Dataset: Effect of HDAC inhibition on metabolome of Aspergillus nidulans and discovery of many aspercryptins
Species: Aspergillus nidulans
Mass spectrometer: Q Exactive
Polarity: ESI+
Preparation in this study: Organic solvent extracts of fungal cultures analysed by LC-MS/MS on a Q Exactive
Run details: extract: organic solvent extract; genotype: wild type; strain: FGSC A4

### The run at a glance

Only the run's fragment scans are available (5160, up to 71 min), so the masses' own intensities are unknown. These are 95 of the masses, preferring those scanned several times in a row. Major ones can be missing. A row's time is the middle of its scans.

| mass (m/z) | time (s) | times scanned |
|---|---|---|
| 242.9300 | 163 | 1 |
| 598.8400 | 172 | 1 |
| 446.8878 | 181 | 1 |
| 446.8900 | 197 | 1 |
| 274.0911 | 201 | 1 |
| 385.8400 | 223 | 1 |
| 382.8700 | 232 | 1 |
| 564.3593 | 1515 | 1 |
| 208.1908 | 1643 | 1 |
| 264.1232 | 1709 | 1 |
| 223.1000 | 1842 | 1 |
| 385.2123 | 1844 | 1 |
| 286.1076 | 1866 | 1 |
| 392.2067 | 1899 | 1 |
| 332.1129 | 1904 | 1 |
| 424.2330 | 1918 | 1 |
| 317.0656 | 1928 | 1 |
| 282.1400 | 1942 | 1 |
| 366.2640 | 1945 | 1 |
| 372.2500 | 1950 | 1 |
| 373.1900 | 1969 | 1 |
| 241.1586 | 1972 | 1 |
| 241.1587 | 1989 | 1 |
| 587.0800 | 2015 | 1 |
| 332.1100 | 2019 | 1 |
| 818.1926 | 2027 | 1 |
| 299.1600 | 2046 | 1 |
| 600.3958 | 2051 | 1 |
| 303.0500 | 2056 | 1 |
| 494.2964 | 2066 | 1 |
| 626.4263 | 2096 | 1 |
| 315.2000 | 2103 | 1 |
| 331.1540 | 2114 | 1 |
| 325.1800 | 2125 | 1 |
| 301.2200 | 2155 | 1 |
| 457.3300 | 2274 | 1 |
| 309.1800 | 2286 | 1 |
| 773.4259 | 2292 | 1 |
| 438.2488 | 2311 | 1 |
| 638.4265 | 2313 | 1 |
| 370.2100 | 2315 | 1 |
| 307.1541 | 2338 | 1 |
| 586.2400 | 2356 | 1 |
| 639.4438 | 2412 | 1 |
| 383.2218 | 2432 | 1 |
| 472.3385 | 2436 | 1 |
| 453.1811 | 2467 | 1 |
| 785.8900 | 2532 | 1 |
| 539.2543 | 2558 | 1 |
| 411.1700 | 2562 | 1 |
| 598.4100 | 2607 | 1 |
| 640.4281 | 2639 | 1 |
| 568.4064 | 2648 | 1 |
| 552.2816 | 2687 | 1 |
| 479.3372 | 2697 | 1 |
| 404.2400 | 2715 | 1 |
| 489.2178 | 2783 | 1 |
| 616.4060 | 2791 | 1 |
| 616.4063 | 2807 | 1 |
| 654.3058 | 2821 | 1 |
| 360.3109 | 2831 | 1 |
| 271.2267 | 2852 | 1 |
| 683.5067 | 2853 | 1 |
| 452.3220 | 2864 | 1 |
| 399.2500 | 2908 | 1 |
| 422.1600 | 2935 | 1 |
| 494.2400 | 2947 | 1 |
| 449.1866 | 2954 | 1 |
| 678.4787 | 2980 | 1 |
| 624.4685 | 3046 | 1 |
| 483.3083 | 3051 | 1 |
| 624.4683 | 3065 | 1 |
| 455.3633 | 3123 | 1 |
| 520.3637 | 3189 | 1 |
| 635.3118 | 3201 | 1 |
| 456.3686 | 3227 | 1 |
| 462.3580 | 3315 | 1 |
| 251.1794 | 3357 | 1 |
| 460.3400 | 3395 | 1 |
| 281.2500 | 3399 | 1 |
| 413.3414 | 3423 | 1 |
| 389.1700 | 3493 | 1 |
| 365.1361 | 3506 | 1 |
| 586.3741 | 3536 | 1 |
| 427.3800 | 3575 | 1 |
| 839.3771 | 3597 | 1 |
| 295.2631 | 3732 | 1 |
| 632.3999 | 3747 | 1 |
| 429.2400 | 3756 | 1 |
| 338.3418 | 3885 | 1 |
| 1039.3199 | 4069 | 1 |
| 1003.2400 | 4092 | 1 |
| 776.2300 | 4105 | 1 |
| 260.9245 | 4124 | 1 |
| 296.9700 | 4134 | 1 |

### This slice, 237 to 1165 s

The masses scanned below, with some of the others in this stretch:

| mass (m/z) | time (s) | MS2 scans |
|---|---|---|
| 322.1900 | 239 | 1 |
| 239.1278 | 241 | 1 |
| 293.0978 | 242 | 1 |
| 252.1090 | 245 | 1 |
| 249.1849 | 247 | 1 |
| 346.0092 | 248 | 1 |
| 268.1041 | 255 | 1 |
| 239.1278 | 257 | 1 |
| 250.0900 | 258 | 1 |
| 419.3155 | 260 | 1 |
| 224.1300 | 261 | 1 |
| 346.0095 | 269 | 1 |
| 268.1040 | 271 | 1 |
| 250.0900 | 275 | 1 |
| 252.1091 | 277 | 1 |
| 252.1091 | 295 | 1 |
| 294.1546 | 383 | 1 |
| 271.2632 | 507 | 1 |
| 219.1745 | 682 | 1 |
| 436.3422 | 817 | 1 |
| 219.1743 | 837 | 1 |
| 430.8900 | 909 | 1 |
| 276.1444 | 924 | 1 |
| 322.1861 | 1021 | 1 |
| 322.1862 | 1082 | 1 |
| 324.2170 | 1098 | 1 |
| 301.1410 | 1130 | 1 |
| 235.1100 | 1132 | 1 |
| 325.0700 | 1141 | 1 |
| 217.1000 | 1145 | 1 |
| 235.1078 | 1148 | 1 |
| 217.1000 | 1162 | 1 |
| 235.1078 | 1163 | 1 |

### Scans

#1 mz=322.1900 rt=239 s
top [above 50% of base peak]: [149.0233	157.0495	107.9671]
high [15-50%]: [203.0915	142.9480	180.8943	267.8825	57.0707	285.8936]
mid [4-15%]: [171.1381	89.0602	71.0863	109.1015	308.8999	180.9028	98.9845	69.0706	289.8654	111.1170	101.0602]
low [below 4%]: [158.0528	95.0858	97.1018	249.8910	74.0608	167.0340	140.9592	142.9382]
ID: By mass alone: 109.1015 C8H13+, 89.0602 C4H9O2+, 71.0863 C5H11+, 57.0707 C4H9+.

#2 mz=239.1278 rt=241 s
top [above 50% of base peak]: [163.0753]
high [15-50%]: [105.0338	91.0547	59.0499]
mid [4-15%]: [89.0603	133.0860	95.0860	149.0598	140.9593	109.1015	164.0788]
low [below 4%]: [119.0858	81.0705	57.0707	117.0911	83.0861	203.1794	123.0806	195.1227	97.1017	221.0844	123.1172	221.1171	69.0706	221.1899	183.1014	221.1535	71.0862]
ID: Ion C13H19O4+, likely [M+H]+ of C13H18O4; structure open. (p = 0.99). Likely class: Benzene and substituted derivatives.
Annotated peaks:
- 163.0753 = C10H11O2+ (loss of C3H8O2)
- 149.0598 = C9H9O2+ (loss of C4H10O2)
- 133.0860 = C6H13O3+
- 109.1015 = C8H13+
- 105.0338 = C7H5O+
- 95.0860 = C7H11+
- 91.0547 = C7H7+
- 89.0603 = C4H9O2+
- 59.0499 = C3H7O+

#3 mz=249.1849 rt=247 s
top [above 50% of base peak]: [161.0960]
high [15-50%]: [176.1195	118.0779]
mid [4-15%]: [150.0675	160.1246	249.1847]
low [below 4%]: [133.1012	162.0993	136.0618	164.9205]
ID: Composition C16H25O2+; not identified further. (p = 0.98).
Annotated peaks:
- 249.1847 = precursor
- 176.1195 = C12H16O+•
- 161.0960 = C11H13O+ (loss of C5H12O)
- 160.1246 = C12H16+•
- 150.0675 = C9H10O2+•
- 118.0779 = C9H10+•

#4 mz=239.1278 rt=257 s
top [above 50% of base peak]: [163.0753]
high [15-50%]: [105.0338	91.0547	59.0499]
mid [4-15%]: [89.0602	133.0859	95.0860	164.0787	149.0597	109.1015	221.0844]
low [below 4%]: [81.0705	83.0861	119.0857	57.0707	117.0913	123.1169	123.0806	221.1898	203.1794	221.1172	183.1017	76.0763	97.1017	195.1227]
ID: Ion C13H19O4+, likely [M+H]+ of C13H18O4; structure open. (p = 1.00). Likely class: Benzene and substituted derivatives.
Annotated peaks:
- 163.0753 = C10H11O2+ (loss of C3H8O2)
- 149.0597 = C9H9O2+ (loss of C4H10O2)
- 133.0859 = C6H13O3+
- 109.1015 = C8H13+
- 105.0338 = C7H5O+
- 95.0860 = C7H11+
- 91.0547 = C7H7+
- 89.0602 = C4H9O2+
- 59.0499 = C3H7O+

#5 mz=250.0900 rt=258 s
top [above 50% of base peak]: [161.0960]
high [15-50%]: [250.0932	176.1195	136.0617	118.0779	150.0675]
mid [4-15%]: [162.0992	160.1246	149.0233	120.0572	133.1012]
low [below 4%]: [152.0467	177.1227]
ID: Formula C13H15NO2S ([M+H]+), rings plus double bonds: 7. No structure assigned.
Annotated peaks:
- 250.0932 = precursor
- 176.1195 = C12H16O+•
- 161.0960 = C11H13O+ (loss of C2H3NOS)
- 160.1246 = C12H16+•
- 150.0675 = C9H10O2+•
- 133.1012 = C10H13+
- 118.0779 = C9H10+•

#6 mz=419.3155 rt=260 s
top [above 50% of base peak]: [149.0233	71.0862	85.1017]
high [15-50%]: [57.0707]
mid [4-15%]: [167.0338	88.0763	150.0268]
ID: Composition C26H43O4+; not identified further. (p = 1.00). Likely class: Benzene and substituted derivatives.
Annotated peaks:
- 167.0338 = C8H7O4+
- 149.0233 = C8H5O3+
- 85.1017 = C6H13+
- 71.0862 = C5H11+
- 57.0707 = C4H9+

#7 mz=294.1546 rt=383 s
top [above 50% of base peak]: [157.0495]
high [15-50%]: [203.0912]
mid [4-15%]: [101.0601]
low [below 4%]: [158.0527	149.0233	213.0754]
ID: Likely Triethyl citrate, CCOC(=O)CC(O)(CC(=O)OCC)C(=O)OCC or a close isomer (C12H20O7, [M+NH4]+). (p = 0.88). Likely class: Carboxylic acids and derivatives.
Chance of each structure for C12H20O7 [M+NH4]+:
- 0.43 Triethyl citrate, CCOC(=O)CC(O)(CC(=O)OCC)C(=O)OCC
- 0.57 not listed
Annotated peaks:
- 203.0912 = C9H15O5+ (loss of C3H9NO2)
- 157.0495 = C7H9O4+
- 101.0601 = C5H9O2+

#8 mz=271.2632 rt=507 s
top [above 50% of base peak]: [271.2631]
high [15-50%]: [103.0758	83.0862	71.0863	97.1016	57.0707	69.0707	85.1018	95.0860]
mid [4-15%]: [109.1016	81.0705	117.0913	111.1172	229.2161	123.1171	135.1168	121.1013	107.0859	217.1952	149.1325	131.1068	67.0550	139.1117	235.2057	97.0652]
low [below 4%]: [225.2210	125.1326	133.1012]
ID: Ion C17H35O2+, likely [M+H]+ of C17H34O2; structure open. (p = 0.95). Likely class: Fatty Acyls.
Annotated peaks:
- 271.2631 = precursor
- 229.2161 = C14H29O2+ (loss of C3H6)
- 225.2210 = C15H29O+ (loss of C2H6O)
- 149.1325 = C11H17+
- 139.1117 = C9H15O+
- 135.1168 = C10H15+
- 131.1068 = C7H15O2+
- 125.1326 = C9H17+
- 123.1171 = C9H15+
- 121.1013 = C9H13+
- 117.0913 = C6H13O2+
- 111.1172 = C8H15+
- 109.1016 = C8H13+
- 107.0859 = C8H11+
- 103.0758 = C5H11O2+
- 97.1016 = C7H13+
- 97.0652 = C6H9O+
- 95.0860 = C7H11+
- 85.1018 = C6H13+
- 83.0862 = C6H11+
- 81.0705 = C6H9+
- 71.0863 = C5H11+
- 69.0707 = C5H9+
- 67.0550 = C5H7+
- 57.0707 = C4H9+

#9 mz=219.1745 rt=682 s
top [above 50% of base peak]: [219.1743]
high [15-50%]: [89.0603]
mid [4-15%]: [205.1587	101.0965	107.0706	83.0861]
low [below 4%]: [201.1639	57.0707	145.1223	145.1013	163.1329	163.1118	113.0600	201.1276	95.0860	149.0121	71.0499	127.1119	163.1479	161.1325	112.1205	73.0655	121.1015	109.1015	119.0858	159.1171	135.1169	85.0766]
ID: Tentative composition C15H23O+. (p = 0.82).
Annotated peaks:
- 219.1743 = precursor
- 205.1587 = C14H21O+ (loss of CH2)
- 201.1639 = C15H21+ (loss of H2O)
- 163.1479 = C12H19+ (loss of C3H4O)
- 163.1118 = C11H15O+ (loss of C4H8)
- 161.1325 = C12H17+ (loss of C3H6O)
- 159.1171 = C12H15+ (loss of C3H8O)
- 145.1013 = C11H13+ (loss of C4H10O)
- 135.1169 = C10H15+ (loss of C5H8O)
- 127.1119 = C8H15O+ (loss of C7H8)
- 121.1015 = C9H13+ (loss of C6H10O)
- 119.0858 = C9H11+
- 109.1015 = C8H13+
- 101.0965 = C6H13O+
- 95.0860 = C7H11+
- 83.0861 = C6H11+
- 73.0655 = C4H9O+
- 71.0499 = C4H7O+
- 57.0707 = C4H9+

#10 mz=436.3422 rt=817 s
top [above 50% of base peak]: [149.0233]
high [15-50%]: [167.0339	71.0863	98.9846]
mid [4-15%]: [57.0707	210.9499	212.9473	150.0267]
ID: Ion C26H46NO4+, likely [M+NH4]+ of C26H42O4; structure open. (p = 0.90). Likely class: Benzene and substituted derivatives.
Chance of each structure for C26H42O4 [M+NH4]+:
- 0.11 Dinonyl phthalate, CCCCCCCCCOC(=O)c1ccccc1C(=O)OCCCCCCCCC
- 0.05 Octyl decyl phthalate, CCCCCCCCCCOC(=O)c1ccccc1C(=O)OCCCCCCCC
- 0.04 1-O-heptyl 2-O-undecyl benzene-1,2-dicarboxylate, CCCCCCCCCCCOC(=O)c1ccccc1C(=O)OCCCCCCC
- 0.03 bis(2-ethylheptyl) benzene-1,2-dicarboxylate, CCCCCC(CC)COC(=O)c1ccccc1C(=O)OCC(CC)CCCCC
- 0.77 not listed
Annotated peaks:
- 167.0339 = C8H7O4+
- 149.0233 = C8H5O3+
- 71.0863 = C5H11+
- 57.0707 = C4H9+

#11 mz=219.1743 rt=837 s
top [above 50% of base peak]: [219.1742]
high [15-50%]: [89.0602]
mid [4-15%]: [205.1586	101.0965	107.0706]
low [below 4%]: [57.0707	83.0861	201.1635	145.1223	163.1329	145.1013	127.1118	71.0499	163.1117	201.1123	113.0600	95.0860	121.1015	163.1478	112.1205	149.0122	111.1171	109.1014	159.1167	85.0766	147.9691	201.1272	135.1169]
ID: Tentative composition C15H23O+. (p = 0.82).
Annotated peaks:
- 219.1742 = precursor
- 205.1586 = C14H21O+ (loss of CH2)
- 201.1635 = C15H21+ (loss of H2O)
- 163.1478 = C12H19+ (loss of C3H4O)
- 163.1117 = C11H15O+ (loss of C4H8)
- 159.1167 = C12H15+ (loss of C3H8O)
- 145.1013 = C11H13+ (loss of C4H10O)
- 135.1169 = C10H15+ (loss of C5H8O)
- 127.1118 = C8H15O+ (loss of C7H8)
- 121.1015 = C9H13+ (loss of C6H10O)
- 111.1171 = C8H15+
- 109.1014 = C8H13+
- 101.0965 = C6H13O+
- 95.0860 = C7H11+
- 83.0861 = C6H11+
- 71.0499 = C4H7O+
- 57.0707 = C4H9+

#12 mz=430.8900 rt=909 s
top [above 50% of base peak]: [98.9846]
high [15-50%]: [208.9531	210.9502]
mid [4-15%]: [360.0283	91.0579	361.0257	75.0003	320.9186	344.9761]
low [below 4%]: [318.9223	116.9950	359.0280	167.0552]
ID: Likely inorganic or metal-containing ion. (p = 0.80)

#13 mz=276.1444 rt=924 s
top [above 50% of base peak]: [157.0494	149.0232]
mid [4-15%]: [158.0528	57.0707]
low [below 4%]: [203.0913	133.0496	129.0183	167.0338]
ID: Tentative composition C12H22NO6+. (p = 0.80).
Annotated peaks:
- 157.0494 = C7H9O4+
- 149.0232 = C8H5O3+
- 57.0707 = C4H9+

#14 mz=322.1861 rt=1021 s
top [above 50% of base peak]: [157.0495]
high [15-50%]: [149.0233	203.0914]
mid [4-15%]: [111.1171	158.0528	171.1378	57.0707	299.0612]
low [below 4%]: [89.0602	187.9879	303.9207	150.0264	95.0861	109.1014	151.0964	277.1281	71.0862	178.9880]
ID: Ion C14H28NO7+, likely [M+NH4]+ of C14H24O7; structure open. (p = 0.90). Likely class: Carboxylic acids and derivatives.
Chance of each structure for C14H24O7 [M+NH4]+:
- 0.14 CCCCOC(=O)CC(O)(CC(=O)OCC)C(=O)OCC
- 0.07 triethyl 2-ethoxypropane-1,2,3-tricarboxylate, CCOC(=O)CC(CC(=O)OCC)(OCC)C(=O)OCC
- 0.05 diethyl 2-(diethoxymethyl)-3-formylbutanedioate, CCOC(=O)C(C=O)C(C(=O)OCC)C(OCC)OCC
- 0.74 not listed
Annotated peaks:
- 203.0914 = C9H15O5+
- 171.1378 = C10H19O2+
- 157.0495 = C7H9O4+
- 149.0233 = C8H5O3+
- 111.1171 = C8H15+
- 57.0707 = C4H9+

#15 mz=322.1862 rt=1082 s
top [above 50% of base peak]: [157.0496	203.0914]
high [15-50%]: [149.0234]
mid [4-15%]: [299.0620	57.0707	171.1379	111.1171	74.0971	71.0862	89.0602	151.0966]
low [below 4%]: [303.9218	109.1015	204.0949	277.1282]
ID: Ion C14H28NO7+, likely [M+NH4]+ of C14H24O7; structure open. (p = 0.90). Likely class: Carboxylic acids and derivatives.
Chance of each structure for C14H24O7 [M+NH4]+:
- 0.14 CCCCOC(=O)CC(O)(CC(=O)OCC)C(=O)OCC
- 0.07 triethyl 2-ethoxypropane-1,2,3-tricarboxylate, CCOC(=O)CC(CC(=O)OCC)(OCC)C(=O)OCC
- 0.05 diethyl 2-(diethoxymethyl)-3-formylbutanedioate, CCOC(=O)C(C=O)C(C(=O)OCC)C(OCC)OCC
- 0.74 not listed
Annotated peaks:
- 203.0914 = C9H15O5+
- 171.1379 = C10H19O2+
- 157.0496 = C7H9O4+
- 151.0966 = C6H15O4+
- 149.0234 = C8H5O3+
- 111.1171 = C8H15+
- 89.0602 = C4H9O2+
- 71.0862 = C5H11+
- 57.0707 = C4H9+

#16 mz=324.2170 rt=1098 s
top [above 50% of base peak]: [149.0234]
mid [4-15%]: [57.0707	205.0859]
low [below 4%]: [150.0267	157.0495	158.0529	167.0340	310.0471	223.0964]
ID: [M+NH4]+ of C18H26O4; a weak lead is 2-O-(3-methylbutyl) 1-O-pentyl benzene-1,2-dicarboxylate, CCCCCOC(=O)c1ccccc1C(=O)OCCC(C)C or something close to it. (p = 0.50). Likely class: Benzene and substituted derivatives.
Annotated peaks:
- 149.0234 = C8H5O3+
- 57.0707 = C4H9+

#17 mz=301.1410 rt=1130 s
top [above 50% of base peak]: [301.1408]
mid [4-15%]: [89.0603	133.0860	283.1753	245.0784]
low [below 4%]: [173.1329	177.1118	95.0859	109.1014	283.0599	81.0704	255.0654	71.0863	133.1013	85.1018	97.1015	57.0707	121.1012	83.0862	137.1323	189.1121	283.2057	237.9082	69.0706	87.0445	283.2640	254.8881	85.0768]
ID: Ion C16H22NaO4+, likely [M+Na]+ of C16H22O4; structure open. (p = 0.90).
Annotated peaks:
- 301.1408 = precursor
- 245.0784 = C12H14NaO4+ (loss of C4H8)
- 189.1121 = C9H17O4+
- 173.1329 = C13H17+
- 137.1323 = C10H17+
- 133.1013 = C10H13+
- 121.1012 = C9H13+
- 109.1014 = C8H13+
- 97.1015 = C7H13+
- 95.0859 = C7H11+
- 87.0445 = C4H7O2+
- 85.1018 = C6H13+
- 83.0862 = C6H11+
- 81.0704 = C6H9+
- 71.0863 = C5H11+
- 69.0706 = C5H9+
- 57.0707 = C4H9+

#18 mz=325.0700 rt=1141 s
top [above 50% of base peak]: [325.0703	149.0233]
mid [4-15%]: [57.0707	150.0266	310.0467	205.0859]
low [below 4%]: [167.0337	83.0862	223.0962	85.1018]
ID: By mass alone: 57.0707 C4H9+. Ranked ion formulas (unconfirmed): C12H14N4O5P+, score 0.12.

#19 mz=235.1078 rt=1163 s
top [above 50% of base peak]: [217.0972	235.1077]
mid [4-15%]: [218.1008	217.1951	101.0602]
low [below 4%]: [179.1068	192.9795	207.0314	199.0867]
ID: Ion C12H15N2O3+, likely [M+H]+ of C12H14N2O3; structure open. (p = 0.85).
Chance of each structure for C12H14N2O3 [M+H]+:
- 0.17 2-(3-hydroxybutyl)-3H-benzimidazole-5-carboxylic acid, CC(O)CCc1nc2ccc(C(=O)O)cc2[nH]1
- 0.04 3-oxo-2-propyl-2,4-dihydro-1H-quinoxaline-5-carboxylic acid, CCCC1Nc2cccc(C(=O)O)c2NC1=O
- 0.79 not listed
Annotated peaks:
- 235.1077 = precursor
- 217.0972 = C12H13N2O2+ (loss of H2O)
- 101.0602 = C5H9O2+

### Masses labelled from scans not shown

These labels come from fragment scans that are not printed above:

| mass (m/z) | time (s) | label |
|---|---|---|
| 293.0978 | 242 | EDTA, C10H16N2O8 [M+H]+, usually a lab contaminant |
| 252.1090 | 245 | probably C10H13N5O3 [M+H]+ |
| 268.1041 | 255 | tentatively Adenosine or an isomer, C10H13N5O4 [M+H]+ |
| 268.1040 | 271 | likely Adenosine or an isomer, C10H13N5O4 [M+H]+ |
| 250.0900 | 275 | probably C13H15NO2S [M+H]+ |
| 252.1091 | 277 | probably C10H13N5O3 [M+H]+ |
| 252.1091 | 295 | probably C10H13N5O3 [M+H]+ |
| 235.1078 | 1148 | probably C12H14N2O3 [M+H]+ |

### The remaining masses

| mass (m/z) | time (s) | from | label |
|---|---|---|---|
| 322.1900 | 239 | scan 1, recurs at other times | not assigned (perhaps background, or a peak's tail) |
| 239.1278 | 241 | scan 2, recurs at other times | probably C13H18O4 [M+H]+ (perhaps background, or a peak's tail) |
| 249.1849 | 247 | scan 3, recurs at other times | C16H25O2+ (perhaps background, or a peak's tail) |
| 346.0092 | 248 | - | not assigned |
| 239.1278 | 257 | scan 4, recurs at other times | probably C13H18O4 [M+H]+ (perhaps background, or a peak's tail) |
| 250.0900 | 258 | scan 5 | probably C13H15NO2S [M+H]+ |
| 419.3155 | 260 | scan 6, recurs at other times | C26H43O4+ (perhaps background, or a peak's tail) |
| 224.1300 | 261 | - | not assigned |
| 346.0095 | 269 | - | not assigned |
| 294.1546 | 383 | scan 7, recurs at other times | likely Triethyl citrate or an isomer, C12H20O7 [M+NH4]+, usually a lab contaminant (perhaps background, or a peak's tail) |
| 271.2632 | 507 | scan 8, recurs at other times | probably C17H34O2 [M+H]+ (perhaps background, or a peak's tail) |
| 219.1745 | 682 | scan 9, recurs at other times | tentatively C15H23O+ (perhaps background, or a peak's tail) |
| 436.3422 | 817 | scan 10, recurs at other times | probably C26H42O4 [M+NH4]+ (perhaps background, or a peak's tail) |
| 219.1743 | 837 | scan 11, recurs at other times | tentatively C15H23O+ (perhaps background, or a peak's tail) |
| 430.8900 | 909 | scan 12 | probably an inorganic or metal-containing ion |
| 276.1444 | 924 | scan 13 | tentatively C12H22NO6+ |
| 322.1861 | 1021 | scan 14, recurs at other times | probably C14H24O7 [M+NH4]+ (perhaps background, or a peak's tail) |
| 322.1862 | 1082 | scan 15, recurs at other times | probably C14H24O7 [M+NH4]+ (perhaps background, or a peak's tail) |
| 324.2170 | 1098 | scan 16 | tentatively 2-O-(3-methylbutyl) 1-O-pentyl benzene-1,2-dicarboxylate or an isomer, C18H26O4 [M+NH4]+, usually a lab contaminant |
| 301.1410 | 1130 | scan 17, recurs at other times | probably C16H22O4 [M+Na]+ (perhaps background, or a peak's tail) |
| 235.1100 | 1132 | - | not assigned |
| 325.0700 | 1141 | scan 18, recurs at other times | not assigned (perhaps background, or a peak's tail) |
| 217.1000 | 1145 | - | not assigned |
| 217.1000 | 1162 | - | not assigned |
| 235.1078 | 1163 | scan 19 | probably C12H14N2O3 [M+H]+ |